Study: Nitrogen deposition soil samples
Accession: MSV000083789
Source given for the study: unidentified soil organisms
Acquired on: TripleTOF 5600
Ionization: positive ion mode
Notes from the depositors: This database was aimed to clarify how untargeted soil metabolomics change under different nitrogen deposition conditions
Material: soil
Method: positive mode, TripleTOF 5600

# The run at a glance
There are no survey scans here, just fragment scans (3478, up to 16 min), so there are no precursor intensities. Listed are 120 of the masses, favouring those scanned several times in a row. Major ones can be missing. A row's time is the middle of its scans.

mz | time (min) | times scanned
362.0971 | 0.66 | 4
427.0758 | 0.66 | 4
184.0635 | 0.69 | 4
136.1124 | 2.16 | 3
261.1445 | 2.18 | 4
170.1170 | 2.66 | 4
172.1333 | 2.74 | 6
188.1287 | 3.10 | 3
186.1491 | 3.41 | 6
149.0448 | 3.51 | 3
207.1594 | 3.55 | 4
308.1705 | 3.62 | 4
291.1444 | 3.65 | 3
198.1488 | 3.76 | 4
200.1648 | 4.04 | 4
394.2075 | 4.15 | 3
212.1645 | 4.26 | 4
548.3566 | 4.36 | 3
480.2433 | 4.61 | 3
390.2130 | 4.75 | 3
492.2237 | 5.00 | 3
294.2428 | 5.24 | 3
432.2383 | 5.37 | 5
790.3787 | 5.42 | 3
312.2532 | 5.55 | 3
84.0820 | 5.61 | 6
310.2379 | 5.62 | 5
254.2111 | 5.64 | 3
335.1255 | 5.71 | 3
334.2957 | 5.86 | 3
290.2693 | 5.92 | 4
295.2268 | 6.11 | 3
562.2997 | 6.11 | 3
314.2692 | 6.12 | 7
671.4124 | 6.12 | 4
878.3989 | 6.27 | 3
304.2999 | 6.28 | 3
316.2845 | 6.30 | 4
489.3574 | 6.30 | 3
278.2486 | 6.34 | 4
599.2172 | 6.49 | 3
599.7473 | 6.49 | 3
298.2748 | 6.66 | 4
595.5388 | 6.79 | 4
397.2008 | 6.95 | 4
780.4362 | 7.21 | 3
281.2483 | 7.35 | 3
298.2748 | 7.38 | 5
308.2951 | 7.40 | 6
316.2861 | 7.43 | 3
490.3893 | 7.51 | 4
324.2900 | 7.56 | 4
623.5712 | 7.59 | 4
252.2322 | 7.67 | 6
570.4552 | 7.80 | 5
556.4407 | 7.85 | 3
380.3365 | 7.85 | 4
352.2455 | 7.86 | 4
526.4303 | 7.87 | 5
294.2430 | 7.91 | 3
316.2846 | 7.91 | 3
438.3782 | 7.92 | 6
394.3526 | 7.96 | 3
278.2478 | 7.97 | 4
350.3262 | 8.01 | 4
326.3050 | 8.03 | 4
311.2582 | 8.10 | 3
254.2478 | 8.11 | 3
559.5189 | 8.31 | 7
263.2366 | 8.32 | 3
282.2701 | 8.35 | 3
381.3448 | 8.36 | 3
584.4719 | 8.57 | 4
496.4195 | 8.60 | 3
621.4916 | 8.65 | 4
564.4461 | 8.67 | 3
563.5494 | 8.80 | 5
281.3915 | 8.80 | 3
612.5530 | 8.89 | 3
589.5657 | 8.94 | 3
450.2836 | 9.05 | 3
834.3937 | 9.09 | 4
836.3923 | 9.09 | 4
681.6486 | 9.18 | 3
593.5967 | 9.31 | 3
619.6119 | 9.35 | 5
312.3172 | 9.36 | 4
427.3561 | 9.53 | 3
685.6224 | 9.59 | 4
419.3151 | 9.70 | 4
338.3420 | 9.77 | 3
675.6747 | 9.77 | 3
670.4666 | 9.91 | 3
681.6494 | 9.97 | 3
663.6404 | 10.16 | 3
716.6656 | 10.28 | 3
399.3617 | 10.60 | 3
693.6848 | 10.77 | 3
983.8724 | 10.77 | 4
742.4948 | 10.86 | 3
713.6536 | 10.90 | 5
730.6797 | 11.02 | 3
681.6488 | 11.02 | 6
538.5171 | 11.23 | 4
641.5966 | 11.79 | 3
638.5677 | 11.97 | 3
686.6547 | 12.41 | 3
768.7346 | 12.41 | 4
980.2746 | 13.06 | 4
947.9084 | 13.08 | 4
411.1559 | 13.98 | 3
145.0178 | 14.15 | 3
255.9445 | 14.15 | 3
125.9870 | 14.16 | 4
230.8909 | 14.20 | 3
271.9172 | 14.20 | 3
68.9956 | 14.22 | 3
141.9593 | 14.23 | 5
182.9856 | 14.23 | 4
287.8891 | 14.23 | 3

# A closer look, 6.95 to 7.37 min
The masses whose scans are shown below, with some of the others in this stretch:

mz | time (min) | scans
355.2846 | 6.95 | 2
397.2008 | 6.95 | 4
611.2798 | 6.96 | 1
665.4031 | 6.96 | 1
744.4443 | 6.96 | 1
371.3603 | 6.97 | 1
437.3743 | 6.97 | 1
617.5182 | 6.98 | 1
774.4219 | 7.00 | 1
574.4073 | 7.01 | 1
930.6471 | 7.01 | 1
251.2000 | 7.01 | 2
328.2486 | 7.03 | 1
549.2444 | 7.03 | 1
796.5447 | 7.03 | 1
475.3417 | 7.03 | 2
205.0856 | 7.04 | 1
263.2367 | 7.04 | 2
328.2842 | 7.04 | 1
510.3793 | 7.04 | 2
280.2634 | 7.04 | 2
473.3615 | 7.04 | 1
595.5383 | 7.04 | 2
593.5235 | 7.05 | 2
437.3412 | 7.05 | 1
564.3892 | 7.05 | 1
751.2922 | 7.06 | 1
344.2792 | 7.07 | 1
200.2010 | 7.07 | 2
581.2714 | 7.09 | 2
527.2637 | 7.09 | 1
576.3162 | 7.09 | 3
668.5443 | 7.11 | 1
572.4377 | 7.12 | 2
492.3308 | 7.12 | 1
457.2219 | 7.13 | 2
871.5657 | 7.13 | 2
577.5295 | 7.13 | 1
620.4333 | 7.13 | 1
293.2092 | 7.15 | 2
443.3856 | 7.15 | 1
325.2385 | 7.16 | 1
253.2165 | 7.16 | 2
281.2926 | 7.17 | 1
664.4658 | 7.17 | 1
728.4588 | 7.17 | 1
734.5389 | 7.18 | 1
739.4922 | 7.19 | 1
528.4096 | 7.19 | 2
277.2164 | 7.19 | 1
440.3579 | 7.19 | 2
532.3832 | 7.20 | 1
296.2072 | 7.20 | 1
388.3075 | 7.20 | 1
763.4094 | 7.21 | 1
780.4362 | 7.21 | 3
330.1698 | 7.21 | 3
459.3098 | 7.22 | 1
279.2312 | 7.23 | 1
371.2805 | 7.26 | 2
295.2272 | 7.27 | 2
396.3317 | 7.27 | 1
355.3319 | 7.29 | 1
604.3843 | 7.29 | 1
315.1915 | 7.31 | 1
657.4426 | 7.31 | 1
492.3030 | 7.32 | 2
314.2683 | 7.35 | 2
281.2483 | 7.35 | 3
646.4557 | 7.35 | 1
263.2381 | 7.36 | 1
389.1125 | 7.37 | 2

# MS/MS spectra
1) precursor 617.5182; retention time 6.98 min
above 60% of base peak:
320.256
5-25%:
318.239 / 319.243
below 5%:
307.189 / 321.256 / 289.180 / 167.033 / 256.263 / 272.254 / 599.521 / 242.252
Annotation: Ion formula probably C36H70N2NaO4+.
Fragment ions:
318.239 C18H33NNaO2+

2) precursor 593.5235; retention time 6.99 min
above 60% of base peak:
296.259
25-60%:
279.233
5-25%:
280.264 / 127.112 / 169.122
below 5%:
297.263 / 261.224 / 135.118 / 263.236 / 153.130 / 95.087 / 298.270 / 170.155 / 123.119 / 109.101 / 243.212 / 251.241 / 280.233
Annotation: Candidate ion formulas, none certain: C36H69N2O4+ 0.42. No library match.

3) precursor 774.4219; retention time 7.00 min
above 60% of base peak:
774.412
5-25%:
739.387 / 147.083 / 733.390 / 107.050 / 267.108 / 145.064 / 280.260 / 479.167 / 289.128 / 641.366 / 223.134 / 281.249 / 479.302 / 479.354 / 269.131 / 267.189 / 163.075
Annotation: Losses from the precursor: H2O + NH3 to 739.387. No formula scored well. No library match.

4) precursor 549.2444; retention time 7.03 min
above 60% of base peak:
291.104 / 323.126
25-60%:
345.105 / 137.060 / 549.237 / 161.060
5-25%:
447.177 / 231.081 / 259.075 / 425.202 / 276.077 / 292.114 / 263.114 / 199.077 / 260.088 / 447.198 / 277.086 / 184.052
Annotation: Likely COc1cc(C2Oc3c(OC)cc(C=CCOC(=O)CC(C)C)cc3C2COC(=O)CC(C)C)ccc1O (C30H38O8, [M+Na]+). Class: 2-arylbenzofuran flavonoids.
Possible structures for C30H38O8 [M+Na]+ (probability):
73% COc1cc(C2Oc3c(OC)cc(C=CCOC(=O)CC(C)C)cc3C2COC(=O)CC(C)C)ccc1O
27% other
Fragment ions:
263.114 C11H19O7+
231.081 C17H11O+
199.077 C13H11O2+
161.060 C10H9O2+
137.060 C8H9O2+

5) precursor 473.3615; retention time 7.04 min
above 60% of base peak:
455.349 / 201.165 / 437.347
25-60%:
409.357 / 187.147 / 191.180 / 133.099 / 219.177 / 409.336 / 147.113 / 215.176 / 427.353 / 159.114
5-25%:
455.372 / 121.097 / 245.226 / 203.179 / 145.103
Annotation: Composition C30H49O4+; not identified further.
Fragment ions:
455.349 C30H47O3+ loss of H2O
427.353 C29H47O2+ loss of CH2O2
409.336 C25H45O4+ loss of C5H4
245.226 C18H29+
203.179 C15H23+
201.165 C15H21+
191.180 C14H23+
187.147 C14H19+
145.103 C11H13+

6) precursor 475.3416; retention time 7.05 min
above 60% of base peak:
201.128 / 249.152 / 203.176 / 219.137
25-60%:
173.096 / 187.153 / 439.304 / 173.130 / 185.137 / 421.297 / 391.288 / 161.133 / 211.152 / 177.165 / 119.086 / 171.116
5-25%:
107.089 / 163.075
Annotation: Ion formula probably C29H47O5+.
Fragment ions:
421.297 C25H41O5+ loss of C4H6
391.288 C24H39O4+ loss of C5H8O
219.137 C14H19O2+
201.128 C14H17O+
177.165 C13H21+
173.096 C12H13O+
171.116 C13H15+
163.075 C10H11O2+
161.133 C12H17+
119.086 C9H11+

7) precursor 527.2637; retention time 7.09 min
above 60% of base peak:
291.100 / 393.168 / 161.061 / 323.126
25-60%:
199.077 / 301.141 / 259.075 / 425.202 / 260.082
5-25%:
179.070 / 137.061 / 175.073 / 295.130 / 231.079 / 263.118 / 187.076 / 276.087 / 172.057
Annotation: Appears at about the same time as scan 4, and together they fit one molecule, C30H38O8, as [M+Na]+ there and [M+H]+ here. That would make the ion C30H39O8+.
Possible structures for C30H38O8 [M+H]+ (probability):
43% COc1cc(C2Oc3c(OC)cc(C=CCOC(=O)CC(C)C)cc3C2COC(=O)CC(C)C)ccc1O
57% other
Fragment ions:
393.168 C24H25O5+
323.126 C20H19O4+
301.141 C18H21O4+
295.130 C19H19O3+
291.100 C19H15O3+
259.075 C18H11O2+
231.079 C17H11O+
199.077 C13H11O2+
187.076 C12H11O2+
179.070 C10H11O3+
161.061 C10H9O2+
137.061 C8H9O2+

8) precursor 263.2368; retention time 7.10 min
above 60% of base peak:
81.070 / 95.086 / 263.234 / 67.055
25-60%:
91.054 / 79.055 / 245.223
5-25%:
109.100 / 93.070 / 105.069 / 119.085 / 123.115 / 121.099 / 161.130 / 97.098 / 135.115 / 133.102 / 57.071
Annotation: Ion formula probably C18H31O+.
Fragment ions:
263.234 precursor
133.102 C10H13+
123.115 C9H15+
119.085 C9H11+
109.100 C8H13+
105.069 C8H9+
95.086 C7H11+
93.070 C7H9+
91.054 C7H7+
81.070 C6H9+
79.055 C6H7+
67.055 C5H7+
57.071 C4H9+

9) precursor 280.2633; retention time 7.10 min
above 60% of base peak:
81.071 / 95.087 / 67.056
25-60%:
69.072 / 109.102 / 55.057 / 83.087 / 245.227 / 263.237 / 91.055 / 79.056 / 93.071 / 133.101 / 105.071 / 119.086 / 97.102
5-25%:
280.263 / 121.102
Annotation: Composition C18H34NO+; not identified further. Class: Fatty Acyls.
Fragment ions:
280.263 precursor
263.237 C18H31O+ loss of NH3
245.227 C18H29+ loss of H2O + NH3
133.101 C10H13+
121.102 C9H13+
119.086 C9H11+
109.102 C8H13+
105.071 C8H9+
97.102 C7H13+
95.087 C7H11+
93.071 C7H9+
91.055 C7H7+
83.087 C6H11+
81.071 C6H9+
79.056 C6H7+

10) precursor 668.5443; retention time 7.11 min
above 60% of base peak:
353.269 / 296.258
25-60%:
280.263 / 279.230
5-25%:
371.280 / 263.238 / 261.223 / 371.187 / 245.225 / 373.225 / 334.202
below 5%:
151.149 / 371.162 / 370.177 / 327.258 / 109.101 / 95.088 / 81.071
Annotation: Candidate ion formulas, none certain: C39H74NO7+ 0.52. If right, neutral C39H73NO7, [M+H]+. Under C39H74NO7+: peaks explained: 373.225 C19H33O7+, 371.280 C21H39O5+, 353.269 C21H37O4+, 334.202 C19H28NO4+, 296.258 C18H34NO2+, 280.263 C18H34NO+, 279.230 C18H31O2+, 263.238 C18H31O+, 261.223 C18H29O+, 245.225 C18H29+, 151.149 C11H19+, 109.101 C8H13+, 81.071 C6H9+. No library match.

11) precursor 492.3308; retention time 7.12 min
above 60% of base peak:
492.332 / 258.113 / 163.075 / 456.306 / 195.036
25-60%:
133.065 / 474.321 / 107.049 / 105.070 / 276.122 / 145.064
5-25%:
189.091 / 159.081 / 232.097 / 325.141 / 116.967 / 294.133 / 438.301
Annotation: Ion formula probably C28H46NO6+.
Fragment ions:
492.332 precursor
474.321 C28H44NO5+ loss of H2O
438.301 C28H40NO3+ loss of 3 H2O
294.133 C15H20NO5+
276.122 C15H18NO4+
258.113 C15H16NO3+
232.097 C13H14NO3+
189.091 C12H13O2+
163.075 C10H11O2+
159.081 C11H11O+
145.064 C10H9O+
133.065 C9H9O+
107.049 C7H7O+
105.070 C8H9+

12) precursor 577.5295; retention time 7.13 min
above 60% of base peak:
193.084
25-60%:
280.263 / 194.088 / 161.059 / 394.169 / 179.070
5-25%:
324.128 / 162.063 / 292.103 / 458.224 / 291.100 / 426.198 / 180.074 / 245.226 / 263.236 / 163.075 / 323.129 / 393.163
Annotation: Ion formula probably C36H69N2O3+. This ion alone may not settle the call. Some main peaks are unassigned, so the spectrum may be mixed.

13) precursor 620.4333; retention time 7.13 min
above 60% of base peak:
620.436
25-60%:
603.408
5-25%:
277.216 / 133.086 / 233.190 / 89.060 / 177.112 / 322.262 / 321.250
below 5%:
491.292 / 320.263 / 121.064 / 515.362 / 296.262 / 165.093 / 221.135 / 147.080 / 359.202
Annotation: [M+NH4]+ of C32H58O10; best candidate, uncertain: Igepal CA, CC(C)(C)CC(C)(C)c1ccc(OCCOCCOCCOCCOCCOCCOCCOCCOCCO)cc1. Class: Benzene and substituted derivatives.
Possible structures for C32H58O10 [M+NH4]+ (probability):
55% Igepal CA, CC(C)(C)CC(C)(C)c1ccc(OCCOCCOCCOCCOCCOCCOCCOCCOCCO)cc1
13% CCCCCCCCc1ccc(OCCOCCOCCOCCOCCOCCOCCOCCOCCO)cc1
32% other
Fragment ions:
620.436 precursor
603.408 C32H59O10+ loss of NH3
515.362 C28H51O8+
322.262 C16H36NO5+
277.216 C18H29O2+
233.190 C16H25O+
177.112 C8H17O4+
147.080 C10H11O+
133.086 C6H13O3+
121.064 C8H9O+
89.060 C4H9O2+

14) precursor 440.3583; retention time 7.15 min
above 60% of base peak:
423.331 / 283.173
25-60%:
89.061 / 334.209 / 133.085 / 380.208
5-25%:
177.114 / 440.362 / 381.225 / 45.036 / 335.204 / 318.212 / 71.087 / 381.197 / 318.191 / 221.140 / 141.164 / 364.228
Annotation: C22H50NO7+; most likely C22H46O7 as [M+NH4]+. No structure assigned. Class: Organooxygen compounds.
Possible structures for C22H46O7 [M+NH4]+ (probability):
38% CCCCCCCCCCOCCOCCOCCOCCOCCOCCO
62% other
Fragment ions:
440.362 precursor
423.331 C22H47O7+ loss of NH3
283.173 C12H27O7+
221.140 C10H21O5+
177.114 C8H17O4+
141.164 C10H21+
133.085 C6H13O3+
89.061 C4H9O2+
71.087 C5H11+

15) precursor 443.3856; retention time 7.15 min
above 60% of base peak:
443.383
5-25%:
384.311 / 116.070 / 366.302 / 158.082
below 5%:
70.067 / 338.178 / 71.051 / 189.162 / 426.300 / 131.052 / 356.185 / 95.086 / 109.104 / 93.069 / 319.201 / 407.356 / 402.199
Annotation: Losses from the precursor: C3H9N to 384.311. Candidate ion formulas, none certain: C25H51N2O4+ 0.52. If right, neutral C25H50N2O4, [M+H]+. Under C25H51N2O4+: fragments: 384.311 C22H42NO4+, 366.302 C22H40NO3+, 189.162 C14H21+, 158.082 C7H12NO3+, 116.070 C5H10NO2+, 95.086 C7H11+, 93.069 C7H9+. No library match.

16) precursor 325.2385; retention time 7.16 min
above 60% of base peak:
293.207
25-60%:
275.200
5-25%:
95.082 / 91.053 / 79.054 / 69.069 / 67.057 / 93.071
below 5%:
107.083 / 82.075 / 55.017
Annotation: Composition C19H33O4+; not identified further. This scan alone may not settle the call. Some main peaks are unassigned, so the spectrum may be mixed.

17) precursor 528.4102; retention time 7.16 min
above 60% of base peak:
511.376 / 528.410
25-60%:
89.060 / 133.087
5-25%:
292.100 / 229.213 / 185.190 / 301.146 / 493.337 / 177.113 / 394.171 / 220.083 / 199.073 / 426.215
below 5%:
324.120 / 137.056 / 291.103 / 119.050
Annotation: C26H58NO9+; most likely C26H54O9 as [M+NH4]+. No structure assigned.

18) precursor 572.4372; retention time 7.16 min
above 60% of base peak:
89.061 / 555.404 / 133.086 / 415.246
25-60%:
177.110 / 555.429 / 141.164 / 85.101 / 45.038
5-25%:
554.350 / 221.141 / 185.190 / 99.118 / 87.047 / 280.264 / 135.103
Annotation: Composition C28H62NO10+; not identified further.

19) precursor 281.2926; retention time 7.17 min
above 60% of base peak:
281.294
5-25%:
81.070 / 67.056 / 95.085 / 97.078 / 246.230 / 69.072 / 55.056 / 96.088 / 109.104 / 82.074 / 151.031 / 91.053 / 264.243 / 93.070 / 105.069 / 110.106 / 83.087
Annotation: By mass alone: 81.070 C6H9+, 67.056 C5H7+, 55.056 C4H7+. Candidate ion formulas, none certain: C18H37N2+ 0.13. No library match.

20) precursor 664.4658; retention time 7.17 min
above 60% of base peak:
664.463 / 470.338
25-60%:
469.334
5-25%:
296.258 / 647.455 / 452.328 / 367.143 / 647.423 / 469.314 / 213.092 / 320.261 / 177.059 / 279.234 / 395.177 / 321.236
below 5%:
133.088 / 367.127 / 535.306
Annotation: Ion formula probably C34H66NO11+. This scan alone may not settle the call.

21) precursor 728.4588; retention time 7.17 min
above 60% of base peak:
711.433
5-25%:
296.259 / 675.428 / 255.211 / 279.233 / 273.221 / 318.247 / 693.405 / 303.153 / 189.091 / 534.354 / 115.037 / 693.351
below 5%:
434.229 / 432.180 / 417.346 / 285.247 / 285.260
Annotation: Losses from the precursor: NH3 to 711.433. Candidate ion formulas, none certain: C48H59FN3O2+ 0.45. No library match.

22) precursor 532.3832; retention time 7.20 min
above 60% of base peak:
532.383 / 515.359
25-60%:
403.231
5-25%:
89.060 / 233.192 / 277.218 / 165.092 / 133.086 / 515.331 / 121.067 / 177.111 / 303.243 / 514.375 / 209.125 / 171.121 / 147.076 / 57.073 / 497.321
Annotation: Likely CC(C)(C)CC(C)(C)c1ccc(OCCOCCOCCOCCOCCOCCOCCO)cc1 (C28H50O8, [M+NH4]+). Class: Benzene and substituted derivatives.
Possible structures for C28H50O8 [M+NH4]+ (probability):
73% CC(C)(C)CC(C)(C)c1ccc(OCCOCCOCCOCCOCCOCCOCCO)cc1
4% CCCCCC(C)(C)c1ccc(OCCOCCOCCOCCOCCOCCOCCO)cc1
23% other
Fragment ions:
532.383 precursor
515.359 C28H51O8+ loss of NH3
514.375 C28H52NO7+ loss of H2O
403.231 C20H35O8+
277.218 C18H29O2+
233.192 C16H25O+
165.092 C10H13O2+

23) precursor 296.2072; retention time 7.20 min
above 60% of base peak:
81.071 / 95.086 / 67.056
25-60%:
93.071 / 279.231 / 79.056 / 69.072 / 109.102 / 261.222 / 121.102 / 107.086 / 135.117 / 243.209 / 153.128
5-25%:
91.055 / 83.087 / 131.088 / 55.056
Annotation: By mass alone: 121.102 C9H13+, 109.102 C8H13+, 107.086 C8H11+, 95.086 C7H11+, 93.071 C7H9+, 83.087 C6H11+, 81.071 C6H9+, 67.056 C5H7+. Candidate ion formulas, none certain: C13H30NO6+ 0.29. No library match.

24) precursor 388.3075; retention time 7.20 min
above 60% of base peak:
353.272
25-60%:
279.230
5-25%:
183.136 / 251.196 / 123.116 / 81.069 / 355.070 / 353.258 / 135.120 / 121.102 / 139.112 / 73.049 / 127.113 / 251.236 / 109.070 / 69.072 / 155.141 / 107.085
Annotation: Tentatively the lipid MG 18:2;O (C21H38O5, [M+NH4]+). This scan alone may not settle the call.
Fragment ions:
353.272 C21H37O4+ loss of H2O + NH3
279.230 C18H31O2+
251.236 C17H31O+
139.112 C9H15O+
127.113 C8H15O+
123.116 C9H15+
121.102 C9H13+
107.085 C8H11+
81.069 C6H9+
69.072 C5H9+

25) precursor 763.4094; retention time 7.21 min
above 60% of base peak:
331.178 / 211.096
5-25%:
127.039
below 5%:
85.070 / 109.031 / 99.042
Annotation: Ion formula probably C37H63O16+. Class: Saccharolipids.
Fragment ions:
331.178 C16H27O7+
211.096 C11H15O4+
127.039 C6H7O3+

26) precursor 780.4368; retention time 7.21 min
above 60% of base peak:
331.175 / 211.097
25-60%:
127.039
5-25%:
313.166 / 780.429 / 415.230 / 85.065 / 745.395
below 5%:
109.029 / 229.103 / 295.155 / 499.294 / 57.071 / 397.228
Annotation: C37H66NO16+; most likely C37H62O16 as [M+NH4]+. No structure assigned. Class: Saccharolipids.
Possible structures for C37H62O16 [M+NH4]+ (probability):
28% CC(C)CC(=O)OC1C(CO)OC(OC2(CO)OC(CO)C(OC(=O)CC(C)C)C2OC(=O)CC(C)C)C(OC(=O)CC(C)C)C1OC(=O)CC(C)C
9% CC(C)CC(=O)OCC1OC(COC(=O)CC(C)C)(OC2OC(CO)C(OC(=O)CC(C)C)C(OC(=O)CC(C)C)C2OC(=O)CC(C)C)C(O)C1O
5% CC(C)CC(=O)OCC1OC(CO)(OC2OC(CO)C(OC(=O)CC(C)C)C(O)C2OC(=O)CC(C)C)C(OC(=O)CC(C)C)C1OC(=O)CC(C)C
4% CC(C)CC(=O)OCC1OC(OC2(CO)OC(COC(=O)CC(C)C)C(OC(=O)CC(C)C)C2OC(=O)CC(C)C)C(OC(=O)CC(C)C)C(O)C1O
54% other
Fragment ions:
745.395 C37H61O15+ loss of H2O + NH3
331.175 C16H27O7+
313.166 C16H25O6+
211.097 C11H15O4+
127.039 C6H7O3+
85.065 C5H9O+

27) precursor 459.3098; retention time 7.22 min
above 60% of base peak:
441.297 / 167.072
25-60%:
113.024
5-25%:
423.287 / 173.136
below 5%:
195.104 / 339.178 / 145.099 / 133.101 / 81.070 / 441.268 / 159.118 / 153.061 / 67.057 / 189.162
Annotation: Tentatively C=C1CCC2C(C)(CC(O)C=C(C)C)C(O)CCC2(C)C1Cc1c(OC)oc(C)c(C)c1=O or a related isomer (C28H42O5, [M+H]+).
Possible structures for C28H42O5 [M+H]+ (probability):
8% C=C1CCC2C(C)(CC(O)C=C(C)C)C(O)CCC2(C)C1Cc1c(OC)oc(C)c(C)c1=O
6% candelalide C, C=C1CCC2C3(C)CCC(C(C)(C)O)OC3CCC2(C)C1Cc1c(OC)oc(C)c(C)c1=O
86% other
Fragment ions:
441.297 C28H41O4+ loss of H2O
423.287 C28H39O3+ loss of 2 H2O
167.072 C9H11O3+
133.101 C10H13+
113.024 C5H5O3+

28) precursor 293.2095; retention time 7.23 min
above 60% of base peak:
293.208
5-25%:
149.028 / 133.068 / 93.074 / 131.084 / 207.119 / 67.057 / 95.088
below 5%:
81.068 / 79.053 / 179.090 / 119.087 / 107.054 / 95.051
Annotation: Ion formula probably C18H29O3+. This scan alone may not settle the call.

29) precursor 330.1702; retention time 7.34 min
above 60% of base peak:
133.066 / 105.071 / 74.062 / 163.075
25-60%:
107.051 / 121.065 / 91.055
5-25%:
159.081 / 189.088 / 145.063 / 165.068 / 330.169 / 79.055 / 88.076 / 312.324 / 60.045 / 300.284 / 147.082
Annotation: Tentatively c1cc(OCC2CO2)ccc1Cc1ccc(OCC2CO2)cc1 or a related isomer (C19H20O4, [M+NH4]+). Class: Benzene and substituted derivatives.
Possible structures for C19H20O4 [M+NH4]+ (probability):
30% c1cc(OCC2CO2)ccc1Cc1ccc(OCC2CO2)cc1
12% c1ccc(OCC2CO2)c(Cc2ccccc2OCC2CO2)c1
7% c1ccc(OCC2CO2)c(Cc2ccc(OCC3CO3)cc2)c1
51% other
Fragment ions:
330.169 precursor
165.068 C13H9+
163.075 C10H11O2+
159.081 C11H11O+
133.066 C9H9O+
121.065 C8H9O+
107.051 C7H7O+
105.071 C8H9+
91.055 C7H7+
79.055 C6H7+

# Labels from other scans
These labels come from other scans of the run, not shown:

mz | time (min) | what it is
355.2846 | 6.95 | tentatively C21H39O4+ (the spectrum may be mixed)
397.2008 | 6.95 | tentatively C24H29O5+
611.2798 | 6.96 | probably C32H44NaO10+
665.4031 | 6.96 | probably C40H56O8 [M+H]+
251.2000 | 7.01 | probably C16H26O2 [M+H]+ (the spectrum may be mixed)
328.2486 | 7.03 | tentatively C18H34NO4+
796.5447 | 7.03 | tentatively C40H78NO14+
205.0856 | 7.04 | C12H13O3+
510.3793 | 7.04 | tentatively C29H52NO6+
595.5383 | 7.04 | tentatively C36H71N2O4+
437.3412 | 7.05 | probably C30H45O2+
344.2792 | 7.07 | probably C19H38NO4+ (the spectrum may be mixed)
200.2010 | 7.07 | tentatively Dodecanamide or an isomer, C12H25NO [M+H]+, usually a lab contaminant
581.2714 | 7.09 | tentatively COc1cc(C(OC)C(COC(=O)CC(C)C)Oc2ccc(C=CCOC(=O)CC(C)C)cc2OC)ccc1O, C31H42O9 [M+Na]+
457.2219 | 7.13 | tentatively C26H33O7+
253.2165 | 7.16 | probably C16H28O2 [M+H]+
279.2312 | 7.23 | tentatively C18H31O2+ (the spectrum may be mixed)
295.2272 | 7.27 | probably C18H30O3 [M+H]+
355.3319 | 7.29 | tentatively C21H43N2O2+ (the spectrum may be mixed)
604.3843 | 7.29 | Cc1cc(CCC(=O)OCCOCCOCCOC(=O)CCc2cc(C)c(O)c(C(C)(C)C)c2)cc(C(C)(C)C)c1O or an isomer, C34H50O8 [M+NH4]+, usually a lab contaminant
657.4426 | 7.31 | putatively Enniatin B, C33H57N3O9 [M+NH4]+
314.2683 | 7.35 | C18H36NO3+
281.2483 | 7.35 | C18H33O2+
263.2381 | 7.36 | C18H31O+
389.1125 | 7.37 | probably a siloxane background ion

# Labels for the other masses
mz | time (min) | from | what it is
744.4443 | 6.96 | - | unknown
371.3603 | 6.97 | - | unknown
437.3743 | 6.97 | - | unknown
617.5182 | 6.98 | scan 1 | tentatively C36H70N2NaO4+
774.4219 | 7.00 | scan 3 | unknown
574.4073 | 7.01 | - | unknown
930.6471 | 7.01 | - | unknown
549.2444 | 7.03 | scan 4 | likely COc1cc(C2Oc3c(OC)cc(C=CCOC(=O)CC(C)C)cc3C2COC(=O)CC(C)C)ccc1O, C30H38O8 [M+Na]+
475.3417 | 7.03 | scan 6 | tentatively C29H47O5+
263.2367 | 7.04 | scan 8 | tentatively C18H31O+
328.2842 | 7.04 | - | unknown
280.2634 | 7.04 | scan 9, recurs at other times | C18H34NO+ (perhaps background, or a peak's tail)
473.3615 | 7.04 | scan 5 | C30H49O4+
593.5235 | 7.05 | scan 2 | unknown
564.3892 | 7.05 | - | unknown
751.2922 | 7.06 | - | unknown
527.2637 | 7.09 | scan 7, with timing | probably [M+H]+ of the molecule that gives 549.2444 (C30H38O8)
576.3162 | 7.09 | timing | probably [M+NH4]+ of the molecule that gives 581.2714 (C31H42O9)
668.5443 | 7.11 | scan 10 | unknown
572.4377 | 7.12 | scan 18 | probably C28H62NO10+
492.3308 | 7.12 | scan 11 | tentatively C28H46NO6+
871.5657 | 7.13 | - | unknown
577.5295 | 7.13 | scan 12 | tentatively C36H69N2O3+ (the spectrum may be mixed)
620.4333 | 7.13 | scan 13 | tentatively Igepal CA, C32H58O10 [M+NH4]+, usually a lab contaminant
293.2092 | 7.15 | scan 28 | tentatively C18H29O3+
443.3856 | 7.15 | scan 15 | unknown
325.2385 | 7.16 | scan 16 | probably C19H33O4+ (the spectrum may be mixed)
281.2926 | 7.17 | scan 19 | unknown
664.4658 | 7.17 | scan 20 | tentatively C34H66NO11+
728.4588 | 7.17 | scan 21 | unknown
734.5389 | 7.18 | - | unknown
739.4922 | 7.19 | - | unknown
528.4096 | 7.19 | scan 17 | probably C26H54O9 [M+NH4]+
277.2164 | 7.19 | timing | probably [M+H-H2O]+ of the molecule that gives 295.2272 (C18H30O3)
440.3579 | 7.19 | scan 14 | probably C22H46O7 [M+NH4]+
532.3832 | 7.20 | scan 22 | likely CC(C)(C)CC(C)(C)c1ccc(OCCOCCOCCOCCOCCOCCOCCO)cc1, C28H50O8 [M+NH4]+, usually a lab contaminant
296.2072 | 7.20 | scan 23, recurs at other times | unknown (perhaps background, or a peak's tail)
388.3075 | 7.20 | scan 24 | tentatively MG 18:2;O, C21H38O5 [M+NH4]+
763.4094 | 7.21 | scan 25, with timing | probably [M+H]+ of the molecule that gives 780.4362 (C37H62O16)
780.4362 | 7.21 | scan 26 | probably C37H62O16 [M+NH4]+
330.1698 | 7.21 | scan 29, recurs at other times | tentatively c1cc(OCC2CO2)ccc1Cc1ccc(OCC2CO2)cc1 or an isomer, C19H20O4 [M+NH4]+, usually a lab contaminant (perhaps background, or a peak's tail)
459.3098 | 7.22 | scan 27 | tentatively C=C1CCC2C(C)(CC(O)C=C(C)C)C(O)CCC2(C)C1Cc1c(OC)oc(C)c(C)c1=O or an isomer, C28H42O5 [M+H]+
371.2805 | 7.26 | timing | probably [M+H]+ of the molecule that gives 388.3075 (tentatively MG 18:2;O)
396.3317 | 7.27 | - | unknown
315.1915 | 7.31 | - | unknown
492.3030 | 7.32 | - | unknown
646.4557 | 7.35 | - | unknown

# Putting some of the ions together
- At 7.03 min, 2 masses probably come from one molecule, likely COc1cc(C2Oc3c(OC)cc(C=CCOC(=O)CC(C)C)cc3C2COC(=O)CC(C)C)ccc1O (C30H38O8): 549.2444 [M+Na]+ and 527.2637 [M+H]+.
- At 7.09 min, 2 masses probably come from one molecule, tentatively COc1cc(C(OC)C(COC(=O)CC(C)C)Oc2ccc(C=CCOC(=O)CC(C)C)cc2OC)ccc1O (C31H42O9): 581.2714 [M+Na]+ and 576.3162 [M+NH4]+.
- At 7.20 min, 2 masses probably come from one molecule, tentatively MG 18:2;O (C21H38O5): 388.3075 [M+NH4]+ and 371.2805 [M+H]+.
- At 7.21 min, 2 masses probably come from one molecule, C37H62O16: 780.4362 [M+NH4]+ and 763.4094 [M+H]+.
- At 7.27 min, 2 masses probably come from one molecule, C18H30O3: 295.2272 [M+H]+ and 277.2164 [M+H-H2O]+.